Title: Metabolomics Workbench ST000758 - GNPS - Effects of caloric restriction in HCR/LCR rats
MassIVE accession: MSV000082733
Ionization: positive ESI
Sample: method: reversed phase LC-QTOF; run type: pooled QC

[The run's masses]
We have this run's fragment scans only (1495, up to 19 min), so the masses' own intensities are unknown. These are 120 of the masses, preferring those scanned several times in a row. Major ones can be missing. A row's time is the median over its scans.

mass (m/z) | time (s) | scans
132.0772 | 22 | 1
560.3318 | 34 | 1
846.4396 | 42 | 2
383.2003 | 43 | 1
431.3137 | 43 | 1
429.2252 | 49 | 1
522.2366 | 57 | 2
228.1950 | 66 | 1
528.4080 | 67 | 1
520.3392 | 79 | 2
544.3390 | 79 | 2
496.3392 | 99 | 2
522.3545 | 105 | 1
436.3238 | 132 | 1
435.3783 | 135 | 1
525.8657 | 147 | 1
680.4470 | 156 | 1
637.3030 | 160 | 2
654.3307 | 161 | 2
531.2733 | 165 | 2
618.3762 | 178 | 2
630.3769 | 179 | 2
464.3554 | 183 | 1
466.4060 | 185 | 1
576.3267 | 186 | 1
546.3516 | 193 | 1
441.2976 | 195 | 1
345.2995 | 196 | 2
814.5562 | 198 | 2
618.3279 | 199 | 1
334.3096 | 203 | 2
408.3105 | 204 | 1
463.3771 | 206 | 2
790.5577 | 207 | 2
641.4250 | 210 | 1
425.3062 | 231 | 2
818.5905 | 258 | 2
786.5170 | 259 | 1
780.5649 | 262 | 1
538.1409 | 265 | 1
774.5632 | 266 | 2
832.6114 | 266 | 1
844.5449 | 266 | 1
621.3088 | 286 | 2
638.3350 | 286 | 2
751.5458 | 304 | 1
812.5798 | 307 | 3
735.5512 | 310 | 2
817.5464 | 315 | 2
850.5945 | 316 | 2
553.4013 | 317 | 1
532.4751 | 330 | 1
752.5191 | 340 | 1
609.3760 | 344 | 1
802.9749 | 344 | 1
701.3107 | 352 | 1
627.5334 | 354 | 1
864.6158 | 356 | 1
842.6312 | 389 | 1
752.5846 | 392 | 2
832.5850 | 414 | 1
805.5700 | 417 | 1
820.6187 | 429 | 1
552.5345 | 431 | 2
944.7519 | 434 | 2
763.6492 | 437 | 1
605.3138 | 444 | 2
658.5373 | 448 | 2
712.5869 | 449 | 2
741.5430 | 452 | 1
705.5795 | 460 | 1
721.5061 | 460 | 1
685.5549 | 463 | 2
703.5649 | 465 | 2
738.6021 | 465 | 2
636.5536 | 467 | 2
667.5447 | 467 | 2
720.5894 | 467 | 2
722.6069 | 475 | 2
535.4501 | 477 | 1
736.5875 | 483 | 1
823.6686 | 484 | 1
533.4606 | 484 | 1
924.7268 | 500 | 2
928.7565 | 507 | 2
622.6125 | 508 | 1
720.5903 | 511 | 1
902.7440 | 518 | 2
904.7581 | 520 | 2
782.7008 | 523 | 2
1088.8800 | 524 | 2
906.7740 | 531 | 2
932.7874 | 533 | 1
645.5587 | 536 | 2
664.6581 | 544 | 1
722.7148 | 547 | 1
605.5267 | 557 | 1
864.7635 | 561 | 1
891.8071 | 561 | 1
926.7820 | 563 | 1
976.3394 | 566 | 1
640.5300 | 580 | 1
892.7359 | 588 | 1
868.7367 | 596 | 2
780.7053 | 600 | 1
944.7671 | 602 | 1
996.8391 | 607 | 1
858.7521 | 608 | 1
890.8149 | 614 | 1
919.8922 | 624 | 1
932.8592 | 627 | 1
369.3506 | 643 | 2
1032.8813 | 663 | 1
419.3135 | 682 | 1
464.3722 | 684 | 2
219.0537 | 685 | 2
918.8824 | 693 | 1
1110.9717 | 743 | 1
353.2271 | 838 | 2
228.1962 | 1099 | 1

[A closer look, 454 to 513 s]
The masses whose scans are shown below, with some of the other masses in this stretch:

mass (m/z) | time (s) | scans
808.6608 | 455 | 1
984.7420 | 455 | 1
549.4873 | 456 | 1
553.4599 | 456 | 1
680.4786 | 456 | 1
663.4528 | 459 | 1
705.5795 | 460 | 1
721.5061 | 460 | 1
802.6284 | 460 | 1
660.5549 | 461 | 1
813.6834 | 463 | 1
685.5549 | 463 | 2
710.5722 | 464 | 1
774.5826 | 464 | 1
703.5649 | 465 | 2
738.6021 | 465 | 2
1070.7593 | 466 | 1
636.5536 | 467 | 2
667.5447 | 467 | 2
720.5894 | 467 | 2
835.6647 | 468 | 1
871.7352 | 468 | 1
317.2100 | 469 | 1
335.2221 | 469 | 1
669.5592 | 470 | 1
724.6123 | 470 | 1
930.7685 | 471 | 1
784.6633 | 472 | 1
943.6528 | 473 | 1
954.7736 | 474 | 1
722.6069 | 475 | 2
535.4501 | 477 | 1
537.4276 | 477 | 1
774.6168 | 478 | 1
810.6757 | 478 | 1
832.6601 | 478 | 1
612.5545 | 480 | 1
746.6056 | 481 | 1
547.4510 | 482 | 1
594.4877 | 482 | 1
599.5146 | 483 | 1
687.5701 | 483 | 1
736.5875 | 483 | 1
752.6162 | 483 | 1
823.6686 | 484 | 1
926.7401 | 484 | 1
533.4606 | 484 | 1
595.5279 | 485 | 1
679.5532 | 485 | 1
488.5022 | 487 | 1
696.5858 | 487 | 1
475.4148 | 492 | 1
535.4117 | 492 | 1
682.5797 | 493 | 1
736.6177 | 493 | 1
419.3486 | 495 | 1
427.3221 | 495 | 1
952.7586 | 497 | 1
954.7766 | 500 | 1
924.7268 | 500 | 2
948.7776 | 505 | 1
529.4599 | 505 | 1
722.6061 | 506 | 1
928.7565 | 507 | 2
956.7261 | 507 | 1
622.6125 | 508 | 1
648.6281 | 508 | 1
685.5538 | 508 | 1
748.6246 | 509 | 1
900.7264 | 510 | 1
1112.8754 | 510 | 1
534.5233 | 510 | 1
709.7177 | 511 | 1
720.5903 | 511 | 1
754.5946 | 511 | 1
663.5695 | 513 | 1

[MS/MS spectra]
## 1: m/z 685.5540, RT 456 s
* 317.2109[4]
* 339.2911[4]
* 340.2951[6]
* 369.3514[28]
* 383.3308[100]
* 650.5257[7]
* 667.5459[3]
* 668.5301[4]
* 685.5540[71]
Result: Best ion formula, uncertain: C47H73O3+. This ion alone may not settle the call.
Annotated peaks: m/z 685.5540 C47H73O3+ precursor | m/z 383.3308 C27H43O+ | m/z 369.3514 C27H45+ | m/z 317.2109 C20H29O3+

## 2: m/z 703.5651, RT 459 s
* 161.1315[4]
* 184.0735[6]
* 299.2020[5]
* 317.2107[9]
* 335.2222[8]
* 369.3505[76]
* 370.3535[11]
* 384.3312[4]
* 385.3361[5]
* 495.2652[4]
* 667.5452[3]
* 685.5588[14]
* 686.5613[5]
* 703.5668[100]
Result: Composition C47H75O4+; not identified further.
Annotated peaks: m/z 703.5668 C47H75O4+ precursor | m/z 685.5588 C47H73O3+ (H2O lost) | m/z 667.5452 C47H71O2+ (2 H2O lost) | m/z 369.3505 C27H45+ | m/z 335.2222 C20H31O4+ | m/z 317.2107 C20H29O3+ | m/z 299.2020 C20H27O2+

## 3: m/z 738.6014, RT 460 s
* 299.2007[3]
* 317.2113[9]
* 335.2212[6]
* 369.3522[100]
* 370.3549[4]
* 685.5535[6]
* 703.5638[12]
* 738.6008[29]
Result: [M+NH4]+ of C47H76O5; a weak lead is CCCCCC(O)C=CC1C(O)CC(=O)C1CC=CCCCC(=O)OC1CCC2(C)C(=CCC3C2CCC2(C)C(C(C)CCCC(C)C)CCC32)C1 or something close to it. Likely class: Steroids and steroid derivatives.
Annotated peaks: m/z 738.6008 C47H80NO5+ precursor | m/z 703.5638 C47H75O4+ (H2O + NH3 lost) | m/z 685.5535 C47H73O3+ (2 H2O + NH3 lost) | m/z 369.3522 C27H45+ | m/z 335.2212 C20H31O4+ | m/z 317.2113 C20H29O3+
Ranked candidates for C47H76O5 [M+NH4]+: CCCCCC(O)C=CC1C(O)CC(=O)C1CC=CCCCC(=O)OC1CCC2(C)C(=CCC3C2CCC2(C)C(C(C)CCCC(C)C)CCC32)C1 0.30 | not listed 0.70

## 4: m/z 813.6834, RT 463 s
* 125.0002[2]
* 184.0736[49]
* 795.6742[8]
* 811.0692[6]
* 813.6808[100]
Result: sphingomyelin; SM 42:2;O2; C47H93N2O6P; [M+H]+.
Annotated peaks: m/z 813.6808 C47H94N2O6P+ precursor | m/z 795.6742 C47H92N2O5P+ (H2O lost) | m/z 184.0736 C5H15NO4P+ | m/z 125.0002 C2H6O4P+

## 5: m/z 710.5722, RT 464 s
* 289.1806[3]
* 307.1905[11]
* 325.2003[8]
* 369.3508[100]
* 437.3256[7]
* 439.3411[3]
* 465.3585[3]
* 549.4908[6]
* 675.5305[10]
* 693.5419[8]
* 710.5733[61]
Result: Best ion formula, uncertain: C45H76NO5+.
Annotated peaks: m/z 710.5733 C45H76NO5+ precursor | m/z 693.5419 C45H73O5+ (NH3 lost) | m/z 437.3256 C26H45O5+ | m/z 369.3508 C27H45+ | m/z 325.2003 C18H29O5+ | m/z 307.1905 C18H27O4+

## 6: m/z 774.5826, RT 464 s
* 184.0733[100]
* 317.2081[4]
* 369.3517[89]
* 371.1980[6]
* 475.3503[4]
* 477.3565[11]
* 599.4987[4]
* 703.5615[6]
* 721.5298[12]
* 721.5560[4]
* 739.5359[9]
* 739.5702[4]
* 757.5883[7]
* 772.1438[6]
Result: Best ion formula, uncertain: C46H81NO6P+.
Annotated peaks: m/z 721.5298 C46H74O4P+ (2 H2O + NH3 lost) | m/z 371.1980 C19H32O5P+ | m/z 369.3517 C27H45+ | m/z 184.0733 C5H15NO4P+

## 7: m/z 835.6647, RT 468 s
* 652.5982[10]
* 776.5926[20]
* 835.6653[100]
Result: Elutes with scan 4, and the two masses fit one molecule, C47H93N2O6P, as [M+H]+ there and [M+Na]+ here. [M+Na]+ of SM 42:2;O2, C47H93N2O6P.
Annotated peaks: m/z 835.6653 C47H93N2NaO6P+ precursor | m/z 776.5926 C44H84NNaO6P+ (C3H9N lost)

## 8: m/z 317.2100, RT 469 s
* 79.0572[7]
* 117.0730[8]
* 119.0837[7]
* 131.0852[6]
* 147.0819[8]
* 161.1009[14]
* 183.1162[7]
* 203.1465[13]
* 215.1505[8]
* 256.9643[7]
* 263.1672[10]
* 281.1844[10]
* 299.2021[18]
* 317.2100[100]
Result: Composition C20H29O3+; not identified further.

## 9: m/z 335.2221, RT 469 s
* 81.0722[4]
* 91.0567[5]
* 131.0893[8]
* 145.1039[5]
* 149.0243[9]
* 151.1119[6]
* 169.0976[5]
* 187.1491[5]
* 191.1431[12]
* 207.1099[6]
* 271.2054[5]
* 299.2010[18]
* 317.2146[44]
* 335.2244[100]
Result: C20H31O4+; most likely C20H30O4 as [M+H]+. No structure assigned.

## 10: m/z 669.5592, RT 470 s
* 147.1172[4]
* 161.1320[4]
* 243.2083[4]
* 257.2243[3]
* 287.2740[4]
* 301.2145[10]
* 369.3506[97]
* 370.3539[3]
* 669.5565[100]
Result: [M+H]+ of C47H72O2; a weak lead is CC(C=CC1=C(C)CCCC1(C)C)=CC=CC(C)=CC(=O)OC1CCC2(C)C(=CCC3C2CCC2(C)C(C(C)CCCC(C)C)CCC32)C1 or something close to it.
Annotated peaks: m/z 669.5565 C47H73O2+ precursor | m/z 369.3506 C27H45+ | m/z 287.2740 C21H35+ | m/z 161.1320 C12H17+
Ranked candidates for C47H72O2 [M+H]+: CC(C=CC1=C(C)CCCC1(C)C)=CC=CC(C)=CC(=O)OC1CCC2(C)C(=CCC3C2CCC2(C)C(C(C)CCCC(C)C)CCC32)C1 0.21 | CC(C=CC1=C(C)CCCC1(C)C)=CC=CC(C)=CC(=O)OC1CCC2(C)C(=CCC3C4CC(C(C)CCCC(C)C)CC4(C)CCC32)C1 0.11 | not listed 0.68

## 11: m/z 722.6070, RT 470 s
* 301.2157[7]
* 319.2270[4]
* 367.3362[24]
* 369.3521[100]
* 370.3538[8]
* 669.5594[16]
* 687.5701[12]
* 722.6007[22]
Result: [M+NH4]+ of CE 20:4;O2, C47H76O4.
Annotated peaks: m/z 722.6007 C47H80NO4+ precursor | m/z 687.5701 C47H75O3+ (H2O + NH3 lost) | m/z 669.5594 C47H73O2+ (2 H2O + NH3 lost) | m/z 369.3521 C27H45+ | m/z 367.3362 C27H43+ | m/z 319.2270 C20H31O3+ | m/z 301.2157 C20H29O2+

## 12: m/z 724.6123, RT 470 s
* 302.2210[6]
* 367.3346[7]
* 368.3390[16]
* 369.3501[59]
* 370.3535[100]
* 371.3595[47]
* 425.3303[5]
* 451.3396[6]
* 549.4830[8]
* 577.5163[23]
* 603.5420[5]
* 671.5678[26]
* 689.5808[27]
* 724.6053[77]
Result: Best ion formula, uncertain: C47H80NO4+. The selected precursor is its M+2 isotope peak.

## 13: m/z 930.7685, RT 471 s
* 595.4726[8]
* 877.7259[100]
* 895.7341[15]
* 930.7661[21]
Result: Best ion formula, uncertain: C57H104NO8+.
Annotated peaks: m/z 930.7661 C57H104NO8+ precursor | m/z 895.7341 C57H99O7+ (H2O + NH3 lost) | m/z 877.7259 C57H97O6+ (2 H2O + NH3 lost)

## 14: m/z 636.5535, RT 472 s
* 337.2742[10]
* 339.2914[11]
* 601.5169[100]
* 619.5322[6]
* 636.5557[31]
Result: C39H74NO5+; most likely C39H70O5 as [M+NH4]+. No structure assigned. Likely class: Glycerolipids.
Annotated peaks: m/z 636.5557 C39H74NO5+ precursor | m/z 619.5322 C39H71O5+ (NH3 lost) | m/z 601.5169 C39H69O4+ (H2O + NH3 lost) | m/z 339.2914 C21H39O3+ | m/z 337.2742 C21H37O3+

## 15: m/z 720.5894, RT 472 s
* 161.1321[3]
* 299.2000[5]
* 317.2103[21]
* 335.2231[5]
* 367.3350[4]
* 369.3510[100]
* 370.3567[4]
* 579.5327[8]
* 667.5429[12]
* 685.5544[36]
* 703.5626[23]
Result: Tentatively CCCCCC(O)C=CC1C(=O)C=CC1CC=CCCCC(=O)OC1CCC2(C)C(=CCC3C2CCC2(C)C(C(C)CCCC(C)C)CCC32)C1 (C47H74O4, [M+NH4]+). Likely class: Steroids and steroid derivatives.
Annotated peaks: m/z 703.5626 C47H75O4+ (NH3 lost) | m/z 685.5544 C47H73O3+ (H2O + NH3 lost) | m/z 667.5429 C47H71O2+ (2 H2O + NH3 lost) | m/z 579.5327 C37H71O4+ | m/z 369.3510 C27H45+ | m/z 335.2231 C20H31O4+ | m/z 317.2103 C20H29O3+ | m/z 299.2000 C20H27O2+
Ranked candidates for C47H74O4 [M+NH4]+: CCCCCC(O)C=CC1C(=O)C=CC1CC=CCCCC(=O)OC1CCC2(C)C(=CCC3C2CCC2(C)C(C(C)CCCC(C)C)CCC32)C1 0.60 | not listed 0.40

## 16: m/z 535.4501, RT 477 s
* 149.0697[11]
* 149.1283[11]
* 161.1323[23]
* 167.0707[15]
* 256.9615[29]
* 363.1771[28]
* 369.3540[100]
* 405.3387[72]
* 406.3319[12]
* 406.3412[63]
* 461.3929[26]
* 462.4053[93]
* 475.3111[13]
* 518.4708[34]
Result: Low-mass fragments fit 161.1323 C12H17+, 149.1283 C6H17N2O2+.

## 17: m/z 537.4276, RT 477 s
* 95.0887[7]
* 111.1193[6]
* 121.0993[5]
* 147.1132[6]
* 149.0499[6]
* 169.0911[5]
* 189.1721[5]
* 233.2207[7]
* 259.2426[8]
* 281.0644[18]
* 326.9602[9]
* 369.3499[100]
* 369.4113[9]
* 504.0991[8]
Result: Best ion formula, uncertain: C34H58NaO3+.
Annotated peaks: m/z 369.4113 C25H53O+ | m/z 259.2426 C19H31+
Ranked candidates for C34H58O3 [M+Na]+: CCCCCCOC(=O)OC1CCC2(C)C(=CCC3C2CCC2(C)C(C(C)CCCC(C)C)CCC32)C1 0.39 | CCCCCCCCC1CCC2C3CC=C4CC(OC(=O)OCCCCCC)CCC4(C)C3CCC12C 0.13 | not listed 0.48

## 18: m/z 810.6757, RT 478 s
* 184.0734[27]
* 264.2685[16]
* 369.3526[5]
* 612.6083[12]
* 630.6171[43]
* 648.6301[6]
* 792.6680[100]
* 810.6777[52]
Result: Tentatively the lipid HexCer 42:2;O2 (C48H91NO8, [M+H]+).
Annotated peaks: m/z 810.6777 C48H92NO8+ precursor | m/z 792.6680 C48H90NO7+ (H2O lost) | m/z 648.6301 C42H82NO3+ | m/z 630.6171 C42H80NO2+ | m/z 612.6083 C42H78NO+ | m/z 369.3526 C27H45+ | m/z 264.2685 C18H34N+

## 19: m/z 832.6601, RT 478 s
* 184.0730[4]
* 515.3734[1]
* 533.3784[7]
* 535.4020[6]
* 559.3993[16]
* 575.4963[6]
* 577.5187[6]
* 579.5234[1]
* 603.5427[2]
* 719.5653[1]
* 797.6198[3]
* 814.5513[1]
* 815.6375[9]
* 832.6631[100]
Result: Comes out with scan 18, and the two masses fit one molecule, C48H91NO8, as [M+H]+ there and [M+Na]+ here. Tentatively the lipid HexCer 42:2;O2 (C48H91NO8, [M+Na]+). This ion alone may not settle the call.
Annotated peaks: m/z 832.6631 C48H91NNaO8+ precursor | m/z 815.6375 C48H88NaO8+ (NH3 lost) | m/z 559.3993 C32H56NaO6+ | m/z 535.4020 C32H55O6+ | m/z 515.3734 C30H52NaO5+

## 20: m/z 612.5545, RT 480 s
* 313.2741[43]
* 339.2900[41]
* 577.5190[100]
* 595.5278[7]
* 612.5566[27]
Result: Lipid: DG 16:0_18:1 (C37H70O5, [M+NH4]+). Double-bond positions are not determined.
Annotated peaks: m/z 612.5566 C37H74NO5+ precursor | m/z 595.5278 C37H71O5+ (NH3 lost) | m/z 577.5190 C37H69O4+ (H2O + NH3 lost) | m/z 339.2900 C21H39O3+ | m/z 313.2741 C19H37O3+

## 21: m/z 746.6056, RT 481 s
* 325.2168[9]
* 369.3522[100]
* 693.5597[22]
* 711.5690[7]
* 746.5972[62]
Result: Ranked ion formulas (unconfirmed): C42H85NO7P+ 0.77; C49H80NO4+ 0.19. Top candidate: [M+H]+ of C42H84NO7P. Under C42H85NO7P+: assigned product ions: 711.5690 C42H80O6P+, 693.5597 C42H78O5P+, 369.3522 C27H45+, 325.2168 C22H29O2+.

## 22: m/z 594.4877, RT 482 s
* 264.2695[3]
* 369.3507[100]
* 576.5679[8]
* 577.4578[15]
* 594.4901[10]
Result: C39H64NO3+; most likely C39H60O3 as [M+NH4]+. No structure assigned. Likely class: Steroids and steroid derivatives.
Annotated peaks: m/z 594.4901 C39H64NO3+ precursor | m/z 369.3507 C27H45+
Ranked candidates for C39H60O3 [M+NH4]+: CC(C)CCCC(C)C1CCC2C3CC=C4CC(OC(=O)CCCCCOc5ccccc5)CCC4(C)C3CCC12C 0.21 | CCCCCOc1ccc(C(=O)OC2CCC3(C)C(=CCC4C3CCC3(C)C(C(C)CCCC(C)C)CCC43)C2)cc1 0.19 | CCCCCCCCC1CCC2C3CC=C4CC(OC(=O)Oc5ccc(CCCCC)cc5)CCC4(C)C3CCC12C 0.14 | not listed 0.46

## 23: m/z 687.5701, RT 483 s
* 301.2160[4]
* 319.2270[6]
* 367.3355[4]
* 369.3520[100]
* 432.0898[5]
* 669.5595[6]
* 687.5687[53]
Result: C47H75O3+; most likely C47H74O3 as [M+H]+. No structure assigned. Likely class: Steroids and steroid derivatives. This scan alone may not settle the call.
Annotated peaks: m/z 687.5687 C47H75O3+ precursor | m/z 669.5595 C47H73O2+ (H2O lost) | m/z 369.3520 C27H45+ | m/z 367.3355 C27H43+ | m/z 319.2270 C20H31O3+ | m/z 301.2160 C20H29O2+

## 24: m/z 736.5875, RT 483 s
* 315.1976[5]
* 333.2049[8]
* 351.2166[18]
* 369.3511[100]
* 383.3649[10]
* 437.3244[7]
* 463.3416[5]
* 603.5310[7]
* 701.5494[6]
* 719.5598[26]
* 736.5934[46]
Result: C47H78NO5+; most likely C47H74O5 as [M+NH4]+. No structure assigned. Likely class: Steroids and steroid derivatives.
Annotated peaks: m/z 736.5934 C47H78NO5+ precursor | m/z 719.5598 C47H75O5+ (NH3 lost) | m/z 701.5494 C47H73O4+ (H2O + NH3 lost) | m/z 463.3416 C28H47O5+ | m/z 437.3244 C26H45O5+ | m/z 369.3511 C27H45+ | m/z 351.2166 C20H31O5+ | m/z 333.2049 C20H29O4+ | m/z 315.1976 C20H27O3+

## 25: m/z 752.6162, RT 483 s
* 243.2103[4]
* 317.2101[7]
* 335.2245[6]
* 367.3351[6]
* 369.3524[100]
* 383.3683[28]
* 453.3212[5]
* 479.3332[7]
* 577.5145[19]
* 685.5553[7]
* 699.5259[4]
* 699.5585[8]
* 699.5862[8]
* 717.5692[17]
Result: Best ion formula, uncertain: C48H82NO5+.
Annotated peaks: m/z 685.5553 C47H73O3+ | m/z 383.3683 C28H47+ | m/z 369.3524 C27H45+ | m/z 367.3351 C27H43+ | m/z 317.2101 C20H29O3+

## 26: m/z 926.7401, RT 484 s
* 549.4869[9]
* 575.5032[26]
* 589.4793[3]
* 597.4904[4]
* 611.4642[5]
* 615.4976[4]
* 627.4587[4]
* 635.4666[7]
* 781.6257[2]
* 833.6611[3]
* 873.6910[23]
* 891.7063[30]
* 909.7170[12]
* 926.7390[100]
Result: Best ion formula, uncertain: C57H100NO8+.
Annotated peaks: m/z 926.7390 C57H100NO8+ precursor | m/z 909.7170 C57H97O8+ (NH3 lost) | m/z 891.7063 C57H95O7+ (H2O + NH3 lost) | m/z 615.4976 C39H67O5+ | m/z 611.4642 C39H63O5+ | m/z 597.4904 C39H65O4+ | m/z 575.5032 C37H67O4+ | m/z 549.4869 C35H65O4+

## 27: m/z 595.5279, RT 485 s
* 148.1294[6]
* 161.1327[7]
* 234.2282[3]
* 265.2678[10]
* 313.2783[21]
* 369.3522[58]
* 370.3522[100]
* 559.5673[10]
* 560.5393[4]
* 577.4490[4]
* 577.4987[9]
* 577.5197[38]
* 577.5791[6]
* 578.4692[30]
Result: Appears at about the same time as scan 20, and the two masses fit one molecule, C37H70O5, as [M+NH4]+ there and [M+H]+ here. So this ion is probably C37H71O5+.

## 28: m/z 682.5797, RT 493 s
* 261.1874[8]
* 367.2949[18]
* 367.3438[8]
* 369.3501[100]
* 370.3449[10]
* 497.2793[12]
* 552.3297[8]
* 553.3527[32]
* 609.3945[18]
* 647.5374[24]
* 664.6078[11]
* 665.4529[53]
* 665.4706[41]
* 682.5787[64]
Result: Best ion formula, uncertain: C44H76NO4+. This scan alone may not settle the call.

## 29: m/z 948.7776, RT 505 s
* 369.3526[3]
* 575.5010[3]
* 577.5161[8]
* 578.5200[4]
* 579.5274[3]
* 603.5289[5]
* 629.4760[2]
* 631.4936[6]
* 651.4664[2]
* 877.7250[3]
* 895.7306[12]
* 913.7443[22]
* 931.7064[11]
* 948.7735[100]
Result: Mass differences fit H2O + NH3 to 913.7443.

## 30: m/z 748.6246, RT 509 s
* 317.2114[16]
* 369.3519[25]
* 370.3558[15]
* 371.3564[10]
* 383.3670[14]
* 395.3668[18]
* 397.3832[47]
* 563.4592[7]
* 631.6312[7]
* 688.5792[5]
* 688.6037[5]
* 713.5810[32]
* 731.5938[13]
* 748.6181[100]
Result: Mass differences fit C2H4O2 to 688.6037.

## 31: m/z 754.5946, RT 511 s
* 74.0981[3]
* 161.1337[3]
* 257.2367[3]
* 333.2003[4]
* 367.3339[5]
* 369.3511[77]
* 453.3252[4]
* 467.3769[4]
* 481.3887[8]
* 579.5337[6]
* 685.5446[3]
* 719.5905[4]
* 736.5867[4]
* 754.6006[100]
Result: C47H80NO6+; most likely C47H76O6 as [M+NH4]+. No structure assigned. This scan alone may not settle the call.
Annotated peaks: m/z 754.6006 C47H80NO6+ precursor | m/z 736.5867 C47H78NO5+ (H2O lost) | m/z 579.5337 C37H71O4+ | m/z 481.3887 C29H53O5+ | m/z 369.3511 C27H45+ | m/z 161.1337 C12H17+
Ranked candidates for C47H76O6 [M+NH4]+: CCCCCC(C=CC1C2CC(OO2)C1CC=CCCCC(=O)OC1CCC2(C)C(=CCC3C2CCC2(C)C(C(C)CCCC(C)C)CCC32)C1)OO 0.07 | CCCCCC(O)C=CC1C(=O)CC(O)C1CC(=O)CCCCC(=O)OC1CCC2(C)C(=CCC3C2CCC2(C)C(C(C)CCCC(C)C)CCC32)C1 (in silico) 0.07 | CCCCCC=CCC(C=CC1C2CC(OO2)C1CCCC(=O)OC1CCC2(C)C(=CCC3C2CCC2(C)C(C(C)CCCC(C)C)CCC32)C1)OO 0.05 | CCCCCC=CC=CC1CC(C(CC=CCCCC(=O)OC2CCC3(C)C(=CCC4C3CCC3(C)C(C(C)CCCC(C)C)CCC43)C2)OO)OO1 0.04 | not listed 0.77

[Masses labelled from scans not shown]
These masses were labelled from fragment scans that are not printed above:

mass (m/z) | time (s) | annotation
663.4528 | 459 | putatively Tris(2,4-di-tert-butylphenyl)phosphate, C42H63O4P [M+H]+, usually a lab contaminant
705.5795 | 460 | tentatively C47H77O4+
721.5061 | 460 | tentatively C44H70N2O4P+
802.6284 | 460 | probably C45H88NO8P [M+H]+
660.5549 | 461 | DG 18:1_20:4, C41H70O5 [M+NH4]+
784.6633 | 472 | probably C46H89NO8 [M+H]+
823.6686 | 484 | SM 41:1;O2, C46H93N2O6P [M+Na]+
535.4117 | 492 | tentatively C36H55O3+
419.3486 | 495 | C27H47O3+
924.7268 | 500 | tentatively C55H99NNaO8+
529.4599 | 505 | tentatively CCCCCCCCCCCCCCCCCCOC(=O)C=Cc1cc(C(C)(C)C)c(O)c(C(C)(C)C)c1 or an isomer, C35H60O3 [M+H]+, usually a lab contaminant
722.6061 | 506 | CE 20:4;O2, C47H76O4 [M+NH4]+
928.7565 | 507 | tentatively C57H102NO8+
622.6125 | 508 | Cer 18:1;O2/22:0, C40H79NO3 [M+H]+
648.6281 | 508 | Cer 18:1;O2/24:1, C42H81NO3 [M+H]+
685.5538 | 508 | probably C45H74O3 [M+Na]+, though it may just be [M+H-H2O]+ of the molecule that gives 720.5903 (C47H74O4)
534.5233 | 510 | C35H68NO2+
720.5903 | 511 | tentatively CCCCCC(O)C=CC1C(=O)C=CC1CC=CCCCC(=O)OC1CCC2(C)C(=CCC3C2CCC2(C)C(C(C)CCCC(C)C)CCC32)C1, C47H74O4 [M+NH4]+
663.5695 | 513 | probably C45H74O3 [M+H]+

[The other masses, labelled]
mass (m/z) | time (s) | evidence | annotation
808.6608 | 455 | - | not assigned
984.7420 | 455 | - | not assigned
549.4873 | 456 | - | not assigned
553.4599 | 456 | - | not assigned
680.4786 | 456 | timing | probably [M+NH4]+ of the molecule that gives 663.4528 (putatively Tris(2,4-di-tert-butylphenyl)phosphate), usually a lab contaminant
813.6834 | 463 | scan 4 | SM 42:2;O2, C47H93N2O6P [M+H]+
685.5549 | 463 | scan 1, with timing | probably [M+H-H2O]+ of the molecule that gives 720.5894 (C47H74O4)
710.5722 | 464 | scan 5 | tentatively C45H76NO5+
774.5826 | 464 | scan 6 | tentatively C46H81NO6P+
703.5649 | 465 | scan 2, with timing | probably [M+H]+ of the molecule that gives 720.5894 (C47H74O4)
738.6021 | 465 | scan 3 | tentatively CCCCCC(O)C=CC1C(O)CC(=O)C1CC=CCCCC(=O)OC1CCC2(C)C(=CCC3C2CCC2(C)C(C(C)CCCC(C)C)CCC32)C1 or an isomer, C47H76O5 [M+NH4]+
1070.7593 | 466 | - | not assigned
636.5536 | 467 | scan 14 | probably C39H70O5 [M+NH4]+
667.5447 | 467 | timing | probably [M+H-2H2O]+ of the molecule that gives 720.5894 (C47H74O4)
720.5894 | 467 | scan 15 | tentatively CCCCCC(O)C=CC1C(=O)C=CC1CC=CCCCC(=O)OC1CCC2(C)C(=CCC3C2CCC2(C)C(C(C)CCCC(C)C)CCC32)C1, C47H74O4 [M+NH4]+
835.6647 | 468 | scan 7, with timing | probably [M+Na]+ of the molecule that gives 813.6834 (SM 42:2;O2)
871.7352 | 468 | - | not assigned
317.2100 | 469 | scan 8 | probably C20H29O3+
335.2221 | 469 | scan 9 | probably C20H30O4 [M+H]+
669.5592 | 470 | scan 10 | tentatively CC(C=CC1=C(C)CCCC1(C)C)=CC=CC(C)=CC(=O)OC1CCC2(C)C(=CCC3C2CCC2(C)C(C(C)CCCC(C)C)CCC32)C1 or an isomer, C47H72O2 [M+H]+
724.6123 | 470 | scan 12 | perhaps an isotope peak of C47H80NO4+
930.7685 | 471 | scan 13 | tentatively C57H104NO8+
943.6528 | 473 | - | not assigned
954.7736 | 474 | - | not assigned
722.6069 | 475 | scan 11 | CE 20:4;O2, C47H76O4 [M+NH4]+
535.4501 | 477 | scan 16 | not assigned
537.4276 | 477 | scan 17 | tentatively C34H58NaO3+
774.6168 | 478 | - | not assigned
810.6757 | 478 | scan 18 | tentatively HexCer 42:2;O2, C48H91NO8 [M+H]+
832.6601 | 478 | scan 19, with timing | probably [M+Na]+ of the molecule that gives 810.6757 (tentatively HexCer 42:2;O2)
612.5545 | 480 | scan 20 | DG 16:0_18:1, C37H70O5 [M+NH4]+
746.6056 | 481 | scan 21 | not assigned
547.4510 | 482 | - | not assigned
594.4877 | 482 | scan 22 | probably C39H60O3 [M+NH4]+
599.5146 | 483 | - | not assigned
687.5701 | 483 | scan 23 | probably C47H74O3 [M+H]+
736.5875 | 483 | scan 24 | probably C47H74O5 [M+NH4]+
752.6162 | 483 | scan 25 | tentatively C48H82NO5+
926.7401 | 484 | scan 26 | tentatively C57H100NO8+
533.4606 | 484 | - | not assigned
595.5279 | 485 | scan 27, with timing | probably [M+H]+ of the molecule that gives 612.5545 (DG 16:0_18:1)
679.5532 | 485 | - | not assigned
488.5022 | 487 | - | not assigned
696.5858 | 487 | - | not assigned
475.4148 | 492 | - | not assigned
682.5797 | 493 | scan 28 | tentatively C44H76NO4+
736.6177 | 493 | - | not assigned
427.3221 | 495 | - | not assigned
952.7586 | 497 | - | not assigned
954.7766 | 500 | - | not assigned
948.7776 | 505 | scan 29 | not assigned
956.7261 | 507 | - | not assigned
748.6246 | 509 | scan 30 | not assigned
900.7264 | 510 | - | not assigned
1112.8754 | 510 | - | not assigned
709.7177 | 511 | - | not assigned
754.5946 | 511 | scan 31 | probably C47H76O6 [M+NH4]+

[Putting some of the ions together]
- At 459 s, 2 masses probably come from one molecule, putatively Tris(2,4-di-tert-butylphenyl)phosphate (C42H63O4P), usually a lab contaminant: 663.4528 [M+H]+ and 680.4786 [M+NH4]+.
- At 463 s, 2 masses probably come from one molecule, SM 42:2;O2 (C47H93N2O6P): 813.6834 [M+H]+ and 835.6647 [M+Na]+.
- At 467 s, 4 masses probably come from one molecule, tentatively CCCCCC(O)C=CC1C(=O)C=CC1CC=CCCCC(=O)OC1CCC2(C)C(=CCC3C2CCC2(C)C(C(C)CCCC(C)C)CCC32)C1 (C47H74O4): 720.5894 [M+NH4]+, 703.5649 [M+H]+, 685.5549 [M+H-H2O]+ and 667.5447 [M+H-2H2O]+.
- At 478 s, 2 masses probably come from one molecule, tentatively HexCer 42:2;O2 (C48H91NO8): 810.6757 [M+H]+ and 832.6601 [M+Na]+.
- At 480 s, 2 masses probably come from one molecule, DG 16:0_18:1 (C37H70O5): 612.5545 [M+NH4]+ and 595.5279 [M+H]+.